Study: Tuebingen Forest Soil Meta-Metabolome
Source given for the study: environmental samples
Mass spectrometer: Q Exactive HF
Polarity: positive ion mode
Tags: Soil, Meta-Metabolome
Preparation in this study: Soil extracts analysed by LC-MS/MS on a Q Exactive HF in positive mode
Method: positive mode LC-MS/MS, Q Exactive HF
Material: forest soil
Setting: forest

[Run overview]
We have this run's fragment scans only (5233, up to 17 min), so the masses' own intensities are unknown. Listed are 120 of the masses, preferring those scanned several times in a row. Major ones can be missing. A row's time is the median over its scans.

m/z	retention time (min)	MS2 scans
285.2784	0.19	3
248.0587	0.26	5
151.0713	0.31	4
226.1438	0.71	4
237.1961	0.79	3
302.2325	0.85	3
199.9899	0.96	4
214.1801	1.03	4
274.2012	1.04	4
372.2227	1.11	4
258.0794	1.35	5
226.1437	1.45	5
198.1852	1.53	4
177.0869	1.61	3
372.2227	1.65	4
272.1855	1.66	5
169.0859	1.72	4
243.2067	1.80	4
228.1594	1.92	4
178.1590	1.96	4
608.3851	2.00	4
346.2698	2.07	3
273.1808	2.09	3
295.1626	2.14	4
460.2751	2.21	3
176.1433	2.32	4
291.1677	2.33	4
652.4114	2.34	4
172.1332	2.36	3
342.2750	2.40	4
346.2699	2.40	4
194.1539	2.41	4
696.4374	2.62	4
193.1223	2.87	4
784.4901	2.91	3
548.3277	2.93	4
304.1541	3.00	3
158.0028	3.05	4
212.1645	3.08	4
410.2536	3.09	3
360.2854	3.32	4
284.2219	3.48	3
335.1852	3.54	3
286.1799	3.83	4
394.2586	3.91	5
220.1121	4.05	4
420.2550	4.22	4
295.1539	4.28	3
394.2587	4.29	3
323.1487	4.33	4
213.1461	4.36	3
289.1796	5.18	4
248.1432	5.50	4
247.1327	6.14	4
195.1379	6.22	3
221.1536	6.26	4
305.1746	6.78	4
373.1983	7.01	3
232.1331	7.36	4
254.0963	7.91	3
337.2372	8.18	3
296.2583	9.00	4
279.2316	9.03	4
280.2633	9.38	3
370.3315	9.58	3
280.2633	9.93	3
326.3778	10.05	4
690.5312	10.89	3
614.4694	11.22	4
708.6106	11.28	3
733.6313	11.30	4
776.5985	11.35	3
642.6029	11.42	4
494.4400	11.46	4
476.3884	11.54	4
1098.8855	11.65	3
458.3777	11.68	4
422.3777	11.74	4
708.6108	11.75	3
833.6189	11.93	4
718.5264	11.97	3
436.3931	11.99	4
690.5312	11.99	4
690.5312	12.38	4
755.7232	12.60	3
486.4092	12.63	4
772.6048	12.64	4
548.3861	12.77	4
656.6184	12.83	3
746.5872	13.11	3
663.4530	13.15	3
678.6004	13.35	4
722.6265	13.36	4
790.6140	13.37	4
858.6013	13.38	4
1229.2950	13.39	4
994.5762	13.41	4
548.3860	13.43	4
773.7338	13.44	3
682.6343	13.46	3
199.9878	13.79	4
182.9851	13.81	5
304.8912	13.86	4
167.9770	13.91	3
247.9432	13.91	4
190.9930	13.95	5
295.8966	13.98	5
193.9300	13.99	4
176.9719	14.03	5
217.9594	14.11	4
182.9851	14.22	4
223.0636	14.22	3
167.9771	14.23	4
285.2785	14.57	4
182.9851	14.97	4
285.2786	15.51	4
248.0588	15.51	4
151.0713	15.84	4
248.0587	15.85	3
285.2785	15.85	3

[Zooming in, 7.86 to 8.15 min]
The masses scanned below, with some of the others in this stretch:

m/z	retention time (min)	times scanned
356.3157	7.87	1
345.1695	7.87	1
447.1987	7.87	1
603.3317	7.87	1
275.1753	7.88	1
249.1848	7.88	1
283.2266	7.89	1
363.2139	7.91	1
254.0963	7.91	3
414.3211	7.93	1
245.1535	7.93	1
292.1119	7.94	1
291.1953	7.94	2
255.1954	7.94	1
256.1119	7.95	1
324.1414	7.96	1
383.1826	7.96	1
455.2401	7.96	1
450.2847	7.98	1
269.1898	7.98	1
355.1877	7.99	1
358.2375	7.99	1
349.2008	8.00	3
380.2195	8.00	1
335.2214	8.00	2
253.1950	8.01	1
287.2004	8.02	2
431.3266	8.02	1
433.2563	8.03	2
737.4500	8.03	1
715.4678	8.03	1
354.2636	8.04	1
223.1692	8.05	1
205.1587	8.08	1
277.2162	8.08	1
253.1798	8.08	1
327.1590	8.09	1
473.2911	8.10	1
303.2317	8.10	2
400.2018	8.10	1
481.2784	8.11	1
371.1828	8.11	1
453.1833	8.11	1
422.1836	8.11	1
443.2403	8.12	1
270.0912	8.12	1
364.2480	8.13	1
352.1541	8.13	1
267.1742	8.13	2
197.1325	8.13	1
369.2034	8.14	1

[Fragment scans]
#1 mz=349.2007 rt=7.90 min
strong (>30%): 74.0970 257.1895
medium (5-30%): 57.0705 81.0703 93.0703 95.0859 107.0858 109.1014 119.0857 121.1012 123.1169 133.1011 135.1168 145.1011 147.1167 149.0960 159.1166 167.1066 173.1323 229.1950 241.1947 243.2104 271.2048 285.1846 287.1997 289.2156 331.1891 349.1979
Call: Ion C20H29O5+, likely [M+H]+ of C20H28O5; structure open. (p = 0.72).
Peak assignments:
  349.1979 C20H29O5+ precursor
  285.1846 C19H25O2+ (loss of CH2O2 + H2O)
  257.1895 C18H25O+ (loss of C2H4O4)
  243.2104 C18H27+
  241.1947 C18H25+
  229.1950 C17H25+
  173.1323 C13H17+
  167.1066 C10H15O2+
  149.0960 C10H13O+
  135.1168 C10H15+
  123.1169 C9H15+
  119.0857 C9H11+
  109.1014 C8H13+
  107.0858 C8H11+
  95.0859 C7H11+
  93.0703 C7H9+
  81.0703 C6H9+
  57.0705 C4H9+

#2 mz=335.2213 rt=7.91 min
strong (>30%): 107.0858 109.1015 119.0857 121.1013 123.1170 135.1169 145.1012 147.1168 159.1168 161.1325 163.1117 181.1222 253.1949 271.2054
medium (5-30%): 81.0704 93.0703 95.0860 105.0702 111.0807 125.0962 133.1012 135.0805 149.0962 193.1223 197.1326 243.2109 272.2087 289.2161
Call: Composition C20H31O4+; not identified further. (p = 1.00).
Peak assignments:
  289.2161 C19H29O2+ (loss of CH2O2)
  271.2054 C19H27O+ (loss of CH2O2 + H2O)
  253.1949 C19H25+
  243.2109 C18H27+ (loss of C2H4O4)
  193.1223 C12H17O2+
  181.1222 C11H17O2+
  163.1117 C11H15O+
  161.1325 C12H17+
  149.0962 C10H13O+
  135.1169 C10H15+
  135.0805 C9H11O+
  125.0962 C8H13O+
  123.1170 C9H15+
  119.0857 C9H11+
  111.0807 C7H11O+
  109.1015 C8H13+
  107.0858 C8H11+
  105.0702 C8H9+
  95.0860 C7H11+
  93.0703 C7H9+
  81.0704 C6H9+

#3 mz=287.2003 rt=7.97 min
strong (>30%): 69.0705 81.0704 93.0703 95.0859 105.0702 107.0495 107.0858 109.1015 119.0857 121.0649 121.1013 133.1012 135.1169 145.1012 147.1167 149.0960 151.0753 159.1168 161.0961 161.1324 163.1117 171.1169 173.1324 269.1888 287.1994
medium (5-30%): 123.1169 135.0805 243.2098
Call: Composition C19H27O2+; not identified further. (p = 1.00).
Peak assignments:
  287.1994 C19H27O2+ precursor
  173.1324 C13H17+
  171.1169 C13H15+
  163.1117 C11H15O+
  161.1324 C12H17+
  161.0961 C11H13O+
  151.0753 C9H11O2+
  149.0960 C10H13O+
  135.1169 C10H15+
  135.0805 C9H11O+
  123.1169 C9H15+
  121.0649 C8H9O+
  119.0857 C9H11+
  109.1015 C8H13+
  107.0858 C8H11+
  107.0495 C7H7O+
  105.0702 C8H9+
  95.0859 C7H11+
  93.0703 C7H9+
  81.0704 C6H9+
  69.0705 C5H9+

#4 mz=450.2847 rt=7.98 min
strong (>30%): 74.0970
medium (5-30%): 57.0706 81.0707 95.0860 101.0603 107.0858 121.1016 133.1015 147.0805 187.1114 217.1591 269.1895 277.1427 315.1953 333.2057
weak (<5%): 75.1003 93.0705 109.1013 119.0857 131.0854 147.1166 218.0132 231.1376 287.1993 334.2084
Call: Composition C25H40NO6+; not identified further. (p = 0.99).
Peak assignments:
  333.2057 C20H29O4+
  315.1953 C20H27O3+
  269.1895 C19H25O+
  231.1376 C15H19O2+
  217.1591 C15H21O+
  187.1114 C13H15O+
  147.0805 C10H11O+
  119.0857 C9H11+
  109.1013 C8H13+
  107.0858 C8H11+
  101.0603 C5H9O2+
  95.0860 C7H11+
  93.0705 C7H9+
  81.0707 C6H9+
  57.0706 C4H9+

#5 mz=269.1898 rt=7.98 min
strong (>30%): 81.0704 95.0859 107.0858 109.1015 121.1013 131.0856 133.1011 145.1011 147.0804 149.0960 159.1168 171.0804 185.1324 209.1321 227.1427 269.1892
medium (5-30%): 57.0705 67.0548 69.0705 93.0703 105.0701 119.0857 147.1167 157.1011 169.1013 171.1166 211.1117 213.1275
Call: Composition C19H25O+; not identified further. (p = 0.99).
Peak assignments:
  269.1892 C19H25O+ precursor
  227.1427 C16H19O+ (loss of C3H6)
  213.1275 C15H17O+ (loss of C4H8)
  211.1117 C15H15O+ (loss of C4H10)
  209.1321 C16H17+ (loss of C3H8O)
  185.1324 C14H17+ (loss of C5H8O)
  171.1166 C13H15+ (loss of C6H10O)
  171.0804 C12H11O+ (loss of C7H14)
  169.1013 C13H13+
  157.1011 C12H13+
  149.0960 C10H13O+
  147.0804 C10H11O+
  119.0857 C9H11+
  109.1015 C8H13+
  107.0858 C8H11+
  105.0701 C8H9+
  95.0859 C7H11+
  93.0703 C7H9+
  81.0704 C6H9+
  69.0705 C5H9+
  67.0548 C5H7+
  57.0705 C4H9+

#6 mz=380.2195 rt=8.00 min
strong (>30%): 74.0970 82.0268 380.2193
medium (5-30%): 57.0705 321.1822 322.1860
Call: Ion C22H31NNaO3+, likely [M+Na]+ of C22H31NO3; structure open. (p = 0.82). Likely class: Prenol lipids. This ion alone may not settle the call.
Peak assignments:
  380.2193 C22H31NNaO3+ precursor
  321.1822 C20H26NaO2+ (loss of C2H5NO)
  82.0268 C2H5NNaO+
  74.0970 C4H12N+
  57.0705 C4H9+

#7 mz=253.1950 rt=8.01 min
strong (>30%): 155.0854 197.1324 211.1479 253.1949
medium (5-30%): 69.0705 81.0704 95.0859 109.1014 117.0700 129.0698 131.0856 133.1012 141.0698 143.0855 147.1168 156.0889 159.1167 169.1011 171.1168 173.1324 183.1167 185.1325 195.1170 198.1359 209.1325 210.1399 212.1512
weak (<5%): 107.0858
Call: Composition C19H25+; not identified further. (p = 1.00).
Peak assignments:
  253.1949 C19H25+ precursor
  211.1479 C16H19+ (loss of C3H6)
  210.1399 C16H18+•
  209.1325 C16H17+ (loss of C3H8)
  197.1324 C15H17+ (loss of C4H8)
  195.1170 C15H15+ (loss of C4H10)
  185.1325 C14H17+ (loss of C5H8)
  183.1167 C14H15+ (loss of C5H10)
  173.1324 C13H17+ (loss of C6H8)
  171.1168 C13H15+ (loss of C6H10)
  169.1011 C13H13+ (loss of C6H12)
  155.0854 C12H11+ (loss of C7H14)
  143.0855 C11H11+
  141.0698 C11H9+
  129.0698 C10H9+
  117.0700 C9H9+
  109.1014 C8H13+
  107.0858 C8H11+
  95.0859 C7H11+
  81.0704 C6H9+
  69.0705 C5H9+

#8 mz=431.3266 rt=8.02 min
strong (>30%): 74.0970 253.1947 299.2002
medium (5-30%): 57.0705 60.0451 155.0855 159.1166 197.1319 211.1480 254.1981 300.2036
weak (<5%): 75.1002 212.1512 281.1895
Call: Ion formula probably C26H43N2O3+. (p = 0.53).
Peak assignments:
  299.2002 C20H27O2+
  253.1947 C19H25+
  211.1480 C16H19+
  197.1319 C15H17+
  155.0855 C12H11+
  74.0970 C4H12N+
  60.0451 C2H6NO+
  57.0705 C4H9+

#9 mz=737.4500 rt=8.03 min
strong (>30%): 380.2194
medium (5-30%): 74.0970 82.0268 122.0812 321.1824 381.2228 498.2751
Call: Comes out with scan 6, and together they fit one molecule, C22H31NO3, as [M+Na]+ there and [2M+Na]+ here. That would make the ion C44H62N2NaO6+.
Peak assignments:
  380.2194 C22H31NNaO3+
  321.1824 C20H26NaO2+
  122.0812 C4H12NO3+
  82.0268 C2H5NNaO+
  74.0970 C4H12N+

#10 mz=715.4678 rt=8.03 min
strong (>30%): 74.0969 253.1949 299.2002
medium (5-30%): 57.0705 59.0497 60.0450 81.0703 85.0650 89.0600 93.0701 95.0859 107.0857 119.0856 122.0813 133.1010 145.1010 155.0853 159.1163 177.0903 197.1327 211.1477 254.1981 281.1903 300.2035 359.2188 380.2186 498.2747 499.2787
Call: Appears at about the same time as scan 6, and together they fit one molecule, C22H31NO3, as [M+Na]+ there and [2M+H]+ here. That would make the ion C44H63N2O6+.
Candidates for C22H31NO3 [2M+H]+, with the chance of each:
  21% CC(=O)NC1CC2C(C)(C(=O)O)CCCC2(C)c2ccc(C(C)C)cc21 (in silico)
  79% not listed
Peak assignments:
  498.2747 C28H38N2O6+•
  359.2188 C17H31N2O6+
  299.2002 C20H27O2+
  281.1903 C20H25O+
  253.1949 C19H25+
  211.1477 C16H19+
  197.1327 C15H17+
  177.0903 C11H13O2+
  155.0853 C12H11+
  122.0813 C4H12NO3+
  119.0856 C9H11+
  107.0857 C8H11+
  95.0859 C7H11+
  93.0701 C7H9+
  85.0650 C5H9O+
  81.0703 C6H9+
  74.0969 C4H12N+
  60.0450 C2H6NO+
  59.0497 C3H7O+
  57.0705 C4H9+

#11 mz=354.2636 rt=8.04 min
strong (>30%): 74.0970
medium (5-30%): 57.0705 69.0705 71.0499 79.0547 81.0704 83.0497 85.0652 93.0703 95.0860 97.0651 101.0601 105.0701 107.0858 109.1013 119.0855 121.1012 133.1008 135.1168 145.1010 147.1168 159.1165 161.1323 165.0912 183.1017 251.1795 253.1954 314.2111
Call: Composition C20H36NO4+; not identified further. (p = 0.99).
Peak assignments:
  253.1954 C19H25+
  251.1795 C19H23+
  183.1017 C10H15O3+
  165.0912 C10H13O2+
  161.1323 C12H17+
  135.1168 C10H15+
  119.0855 C9H11+
  109.1013 C8H13+
  107.0858 C8H11+
  105.0701 C8H9+
  101.0601 C5H9O2+
  97.0651 C6H9O+
  95.0860 C7H11+
  93.0703 C7H9+
  85.0652 C5H9O+
  83.0497 C5H7O+
  81.0704 C6H9+
  79.0547 C6H7+
  71.0499 C4H7O+
  69.0705 C5H9+
  57.0705 C4H9+

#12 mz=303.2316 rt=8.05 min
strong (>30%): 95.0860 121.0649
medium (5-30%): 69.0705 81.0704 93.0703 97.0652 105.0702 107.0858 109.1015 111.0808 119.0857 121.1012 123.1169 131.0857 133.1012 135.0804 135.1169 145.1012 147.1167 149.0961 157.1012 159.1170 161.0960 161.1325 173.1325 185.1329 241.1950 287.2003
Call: Composition C20H31O2+; not identified further. (p = 1.00).
Peak assignments:
  287.2003 C19H27O2+ (loss of CH4)
  241.1950 C18H25+ (loss of C2H6O2)
  185.1329 C14H17+
  173.1325 C13H17+
  161.1325 C12H17+
  161.0960 C11H13O+
  157.1012 C12H13+
  149.0961 C10H13O+
  135.1169 C10H15+
  135.0804 C9H11O+
  123.1169 C9H15+
  121.0649 C8H9O+
  119.0857 C9H11+
  111.0808 C7H11O+
  109.1015 C8H13+
  107.0858 C8H11+
  105.0702 C8H9+
  97.0652 C6H9O+
  95.0860 C7H11+
  93.0703 C7H9+
  81.0704 C6H9+
  69.0705 C5H9+

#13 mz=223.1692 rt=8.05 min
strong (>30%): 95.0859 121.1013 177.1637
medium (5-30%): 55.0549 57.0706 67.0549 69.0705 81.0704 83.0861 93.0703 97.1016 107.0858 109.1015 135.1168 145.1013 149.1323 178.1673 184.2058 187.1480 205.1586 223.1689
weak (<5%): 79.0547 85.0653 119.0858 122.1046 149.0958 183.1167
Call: Composition C14H23O2+; not identified further. (p = 1.00).
Peak assignments:
  223.1689 C14H23O2+ precursor
  205.1586 C14H21O+ (loss of H2O)
  187.1480 C14H19+ (loss of 2 H2O)
  177.1637 C13H21+ (loss of CH2O2)
  149.1323 C11H17+ (loss of C3H6O2)
  149.0958 C10H13O+ (loss of C4H10O)
  135.1168 C10H15+ (loss of C4H8O2)
  119.0858 C9H11+
  109.1015 C8H13+
  107.0858 C8H11+
  97.1016 C7H13+
  95.0859 C7H11+
  93.0703 C7H9+
  85.0653 C5H9O+
  83.0861 C6H11+
  81.0704 C6H9+
  79.0547 C6H7+
  69.0705 C5H9+
  67.0549 C5H7+
  57.0706 C4H9+
  55.0549 C4H7+

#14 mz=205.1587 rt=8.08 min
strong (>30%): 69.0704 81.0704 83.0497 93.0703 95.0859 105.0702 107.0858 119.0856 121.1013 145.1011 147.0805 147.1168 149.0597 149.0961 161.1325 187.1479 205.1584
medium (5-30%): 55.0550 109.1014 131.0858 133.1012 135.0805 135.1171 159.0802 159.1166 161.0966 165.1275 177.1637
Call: Composition C14H21O+; not identified further. This scan alone may not settle the call. (p = 0.98).
Peak assignments:
  205.1584 C14H21O+ precursor
  187.1479 C14H19+ (loss of H2O)
  177.1637 C13H21+ (loss of CO)
  165.1275 C11H17O+ (loss of C3H4)
  161.1325 C12H17+ (loss of C2H4O)
  161.0966 C11H13O+ (loss of C3H8)
  149.0961 C10H13O+ (loss of C4H8)
  147.0805 C10H11O+ (loss of C4H10)
  135.1171 C10H15+ (loss of C4H6O)
  135.0805 C9H11O+ (loss of C5H10)
  119.0856 C9H11+ (loss of C5H10O)
  109.1014 C8H13+ (loss of C6H8O)
  107.0858 C8H11+ (loss of C6H10O)
  105.0702 C8H9+
  95.0859 C7H11+
  93.0703 C7H9+
  83.0497 C5H7O+
  81.0704 C6H9+
  69.0704 C5H9+
  55.0550 C4H7+

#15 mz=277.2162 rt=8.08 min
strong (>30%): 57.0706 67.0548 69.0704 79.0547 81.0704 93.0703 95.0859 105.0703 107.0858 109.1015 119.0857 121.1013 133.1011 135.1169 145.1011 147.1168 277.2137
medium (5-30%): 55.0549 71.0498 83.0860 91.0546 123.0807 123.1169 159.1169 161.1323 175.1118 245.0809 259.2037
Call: Composition C18H29O2+; not identified further. (p = 1.00).
Peak assignments:
  277.2137 C18H29O2+ precursor
  175.1118 C12H15O+
  161.1323 C12H17+
  135.1169 C10H15+
  123.1169 C9H15+
  123.0807 C8H11O+
  119.0857 C9H11+
  109.1015 C8H13+
  107.0858 C8H11+
  105.0703 C8H9+
  95.0859 C7H11+
  93.0703 C7H9+
  91.0546 C7H7+
  83.0860 C6H11+
  81.0704 C6H9+
  79.0547 C6H7+
  71.0498 C4H7O+
  69.0704 C5H9+
  67.0548 C5H7+
  57.0706 C4H9+
  55.0549 C4H7+

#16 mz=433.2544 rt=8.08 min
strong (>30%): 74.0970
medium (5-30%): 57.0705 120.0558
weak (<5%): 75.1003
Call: Fragments with one fitting formula: 120.0558 C6H6N3+, 74.0970 C4H12N+.

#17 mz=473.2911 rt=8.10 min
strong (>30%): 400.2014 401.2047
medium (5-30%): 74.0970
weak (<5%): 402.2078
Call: Ion C29H37N4O2+, likely [M+H]+ of C29H36N4O2; structure open. (p = 0.79).
Peak assignments:
  400.2014 C25H26N3O2+ (loss of C4H11N)
  74.0970 C4H12N+

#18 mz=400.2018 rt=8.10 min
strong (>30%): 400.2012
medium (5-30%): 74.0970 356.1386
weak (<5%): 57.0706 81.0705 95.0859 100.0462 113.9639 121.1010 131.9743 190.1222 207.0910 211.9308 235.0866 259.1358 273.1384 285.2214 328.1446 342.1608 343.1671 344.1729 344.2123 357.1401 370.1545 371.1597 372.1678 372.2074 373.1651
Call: Ion C25H26N3O2+, likely [M+H]+ of C25H25N3O2; structure open.

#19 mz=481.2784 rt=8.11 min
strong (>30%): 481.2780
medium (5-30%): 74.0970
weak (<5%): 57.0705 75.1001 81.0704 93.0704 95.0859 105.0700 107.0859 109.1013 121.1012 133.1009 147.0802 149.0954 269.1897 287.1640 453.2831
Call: Ion formula probably C24H42NaO8+. This ion alone may not settle the call.

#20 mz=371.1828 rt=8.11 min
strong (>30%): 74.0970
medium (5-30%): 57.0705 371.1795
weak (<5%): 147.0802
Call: Ion C20H28NaO5+, likely [M+Na]+ of C20H28O5; structure open. Much of the strong signal is not assigned to this ion.

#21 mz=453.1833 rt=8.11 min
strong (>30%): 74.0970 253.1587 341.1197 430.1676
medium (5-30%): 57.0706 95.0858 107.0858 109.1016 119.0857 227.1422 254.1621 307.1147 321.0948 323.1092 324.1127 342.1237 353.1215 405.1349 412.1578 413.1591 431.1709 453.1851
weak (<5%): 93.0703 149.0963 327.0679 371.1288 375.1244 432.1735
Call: Fragments with one fitting formula: 119.0857 C9H11+, 109.1016 C8H13+, 107.0858 C8H11+, 95.0858 C7H11+.

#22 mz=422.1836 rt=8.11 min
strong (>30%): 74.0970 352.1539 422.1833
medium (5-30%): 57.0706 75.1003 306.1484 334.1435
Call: Comes out with scan 18, and the two masses fit one molecule, C25H25N3O2, as [M+H]+ there and [M+Na]+ here. That would make the ion C25H25N3NaO2+.
Peak assignments:
  422.1833 C25H25N3NaO2+ precursor
  306.1484 C20H20NO2+
  74.0970 C4H12N+
  57.0706 C4H9+

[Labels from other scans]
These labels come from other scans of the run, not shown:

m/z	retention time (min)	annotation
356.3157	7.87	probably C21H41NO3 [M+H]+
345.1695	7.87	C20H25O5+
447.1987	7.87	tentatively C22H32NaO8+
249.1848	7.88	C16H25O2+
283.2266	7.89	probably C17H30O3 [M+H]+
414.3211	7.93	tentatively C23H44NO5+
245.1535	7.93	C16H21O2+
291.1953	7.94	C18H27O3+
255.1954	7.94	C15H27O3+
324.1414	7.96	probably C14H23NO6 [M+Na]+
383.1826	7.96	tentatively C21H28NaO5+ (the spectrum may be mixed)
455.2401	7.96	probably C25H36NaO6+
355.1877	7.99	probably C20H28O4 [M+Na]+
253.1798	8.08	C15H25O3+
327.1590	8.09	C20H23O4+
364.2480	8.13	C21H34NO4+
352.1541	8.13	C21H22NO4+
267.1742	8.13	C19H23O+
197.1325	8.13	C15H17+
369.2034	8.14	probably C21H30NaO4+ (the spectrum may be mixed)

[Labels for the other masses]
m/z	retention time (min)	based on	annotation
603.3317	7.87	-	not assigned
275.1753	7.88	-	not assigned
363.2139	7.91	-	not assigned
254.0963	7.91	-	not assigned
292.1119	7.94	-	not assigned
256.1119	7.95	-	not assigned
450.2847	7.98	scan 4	C25H40NO6+
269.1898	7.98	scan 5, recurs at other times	C19H25O+ (perhaps background, or a peak's tail)
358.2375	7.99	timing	probably [M+H]+ of the molecule that gives 380.2195 (C22H31NO3)
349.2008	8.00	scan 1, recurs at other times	probably C20H28O5 [M+H]+ (perhaps background, or a peak's tail)
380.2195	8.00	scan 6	probably C22H31NO3 [M+Na]+
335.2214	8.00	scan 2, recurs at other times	C20H31O4+ (perhaps background, or a peak's tail)
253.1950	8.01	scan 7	C19H25+
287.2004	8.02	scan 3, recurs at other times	C19H27O2+ (perhaps background, or a peak's tail)
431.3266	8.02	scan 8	tentatively C26H43N2O3+
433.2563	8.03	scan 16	not assigned
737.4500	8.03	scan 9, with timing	probably [2M+Na]+ of the molecule that gives 380.2195 (C22H31NO3)
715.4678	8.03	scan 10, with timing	probably [2M+H]+ of the molecule that gives 380.2195 (C22H31NO3)
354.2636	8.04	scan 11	C20H36NO4+
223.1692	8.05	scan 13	C14H23O2+
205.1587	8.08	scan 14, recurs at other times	probably C14H21O+ (perhaps background, or a peak's tail)
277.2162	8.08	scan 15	C18H29O2+
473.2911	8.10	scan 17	probably C29H36N4O2 [M+H]+
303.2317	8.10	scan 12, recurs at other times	C20H31O2+ (perhaps background, or a peak's tail)
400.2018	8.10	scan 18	probably C25H25N3O2 [M+H]+
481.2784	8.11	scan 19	tentatively C24H42NaO8+
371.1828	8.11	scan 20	probably C20H28O5 [M+Na]+ (the spectrum may be mixed)
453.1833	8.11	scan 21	not assigned
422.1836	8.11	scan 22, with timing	probably [M+Na]+ of the molecule that gives 400.2018 (C25H25N3O2)
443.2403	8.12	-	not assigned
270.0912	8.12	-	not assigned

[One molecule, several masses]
- At 8.00 min, 4 masses probably come from one molecule, C22H31NO3: 380.2195 [M+Na]+, 358.2375 [M+H]+, 715.4678 [2M+H]+ and 737.4500 [2M+Na]+.
- At 8.10 min, 2 masses probably come from one molecule, C25H25N3O2: 400.2018 [M+H]+ and 422.1836 [M+Na]+.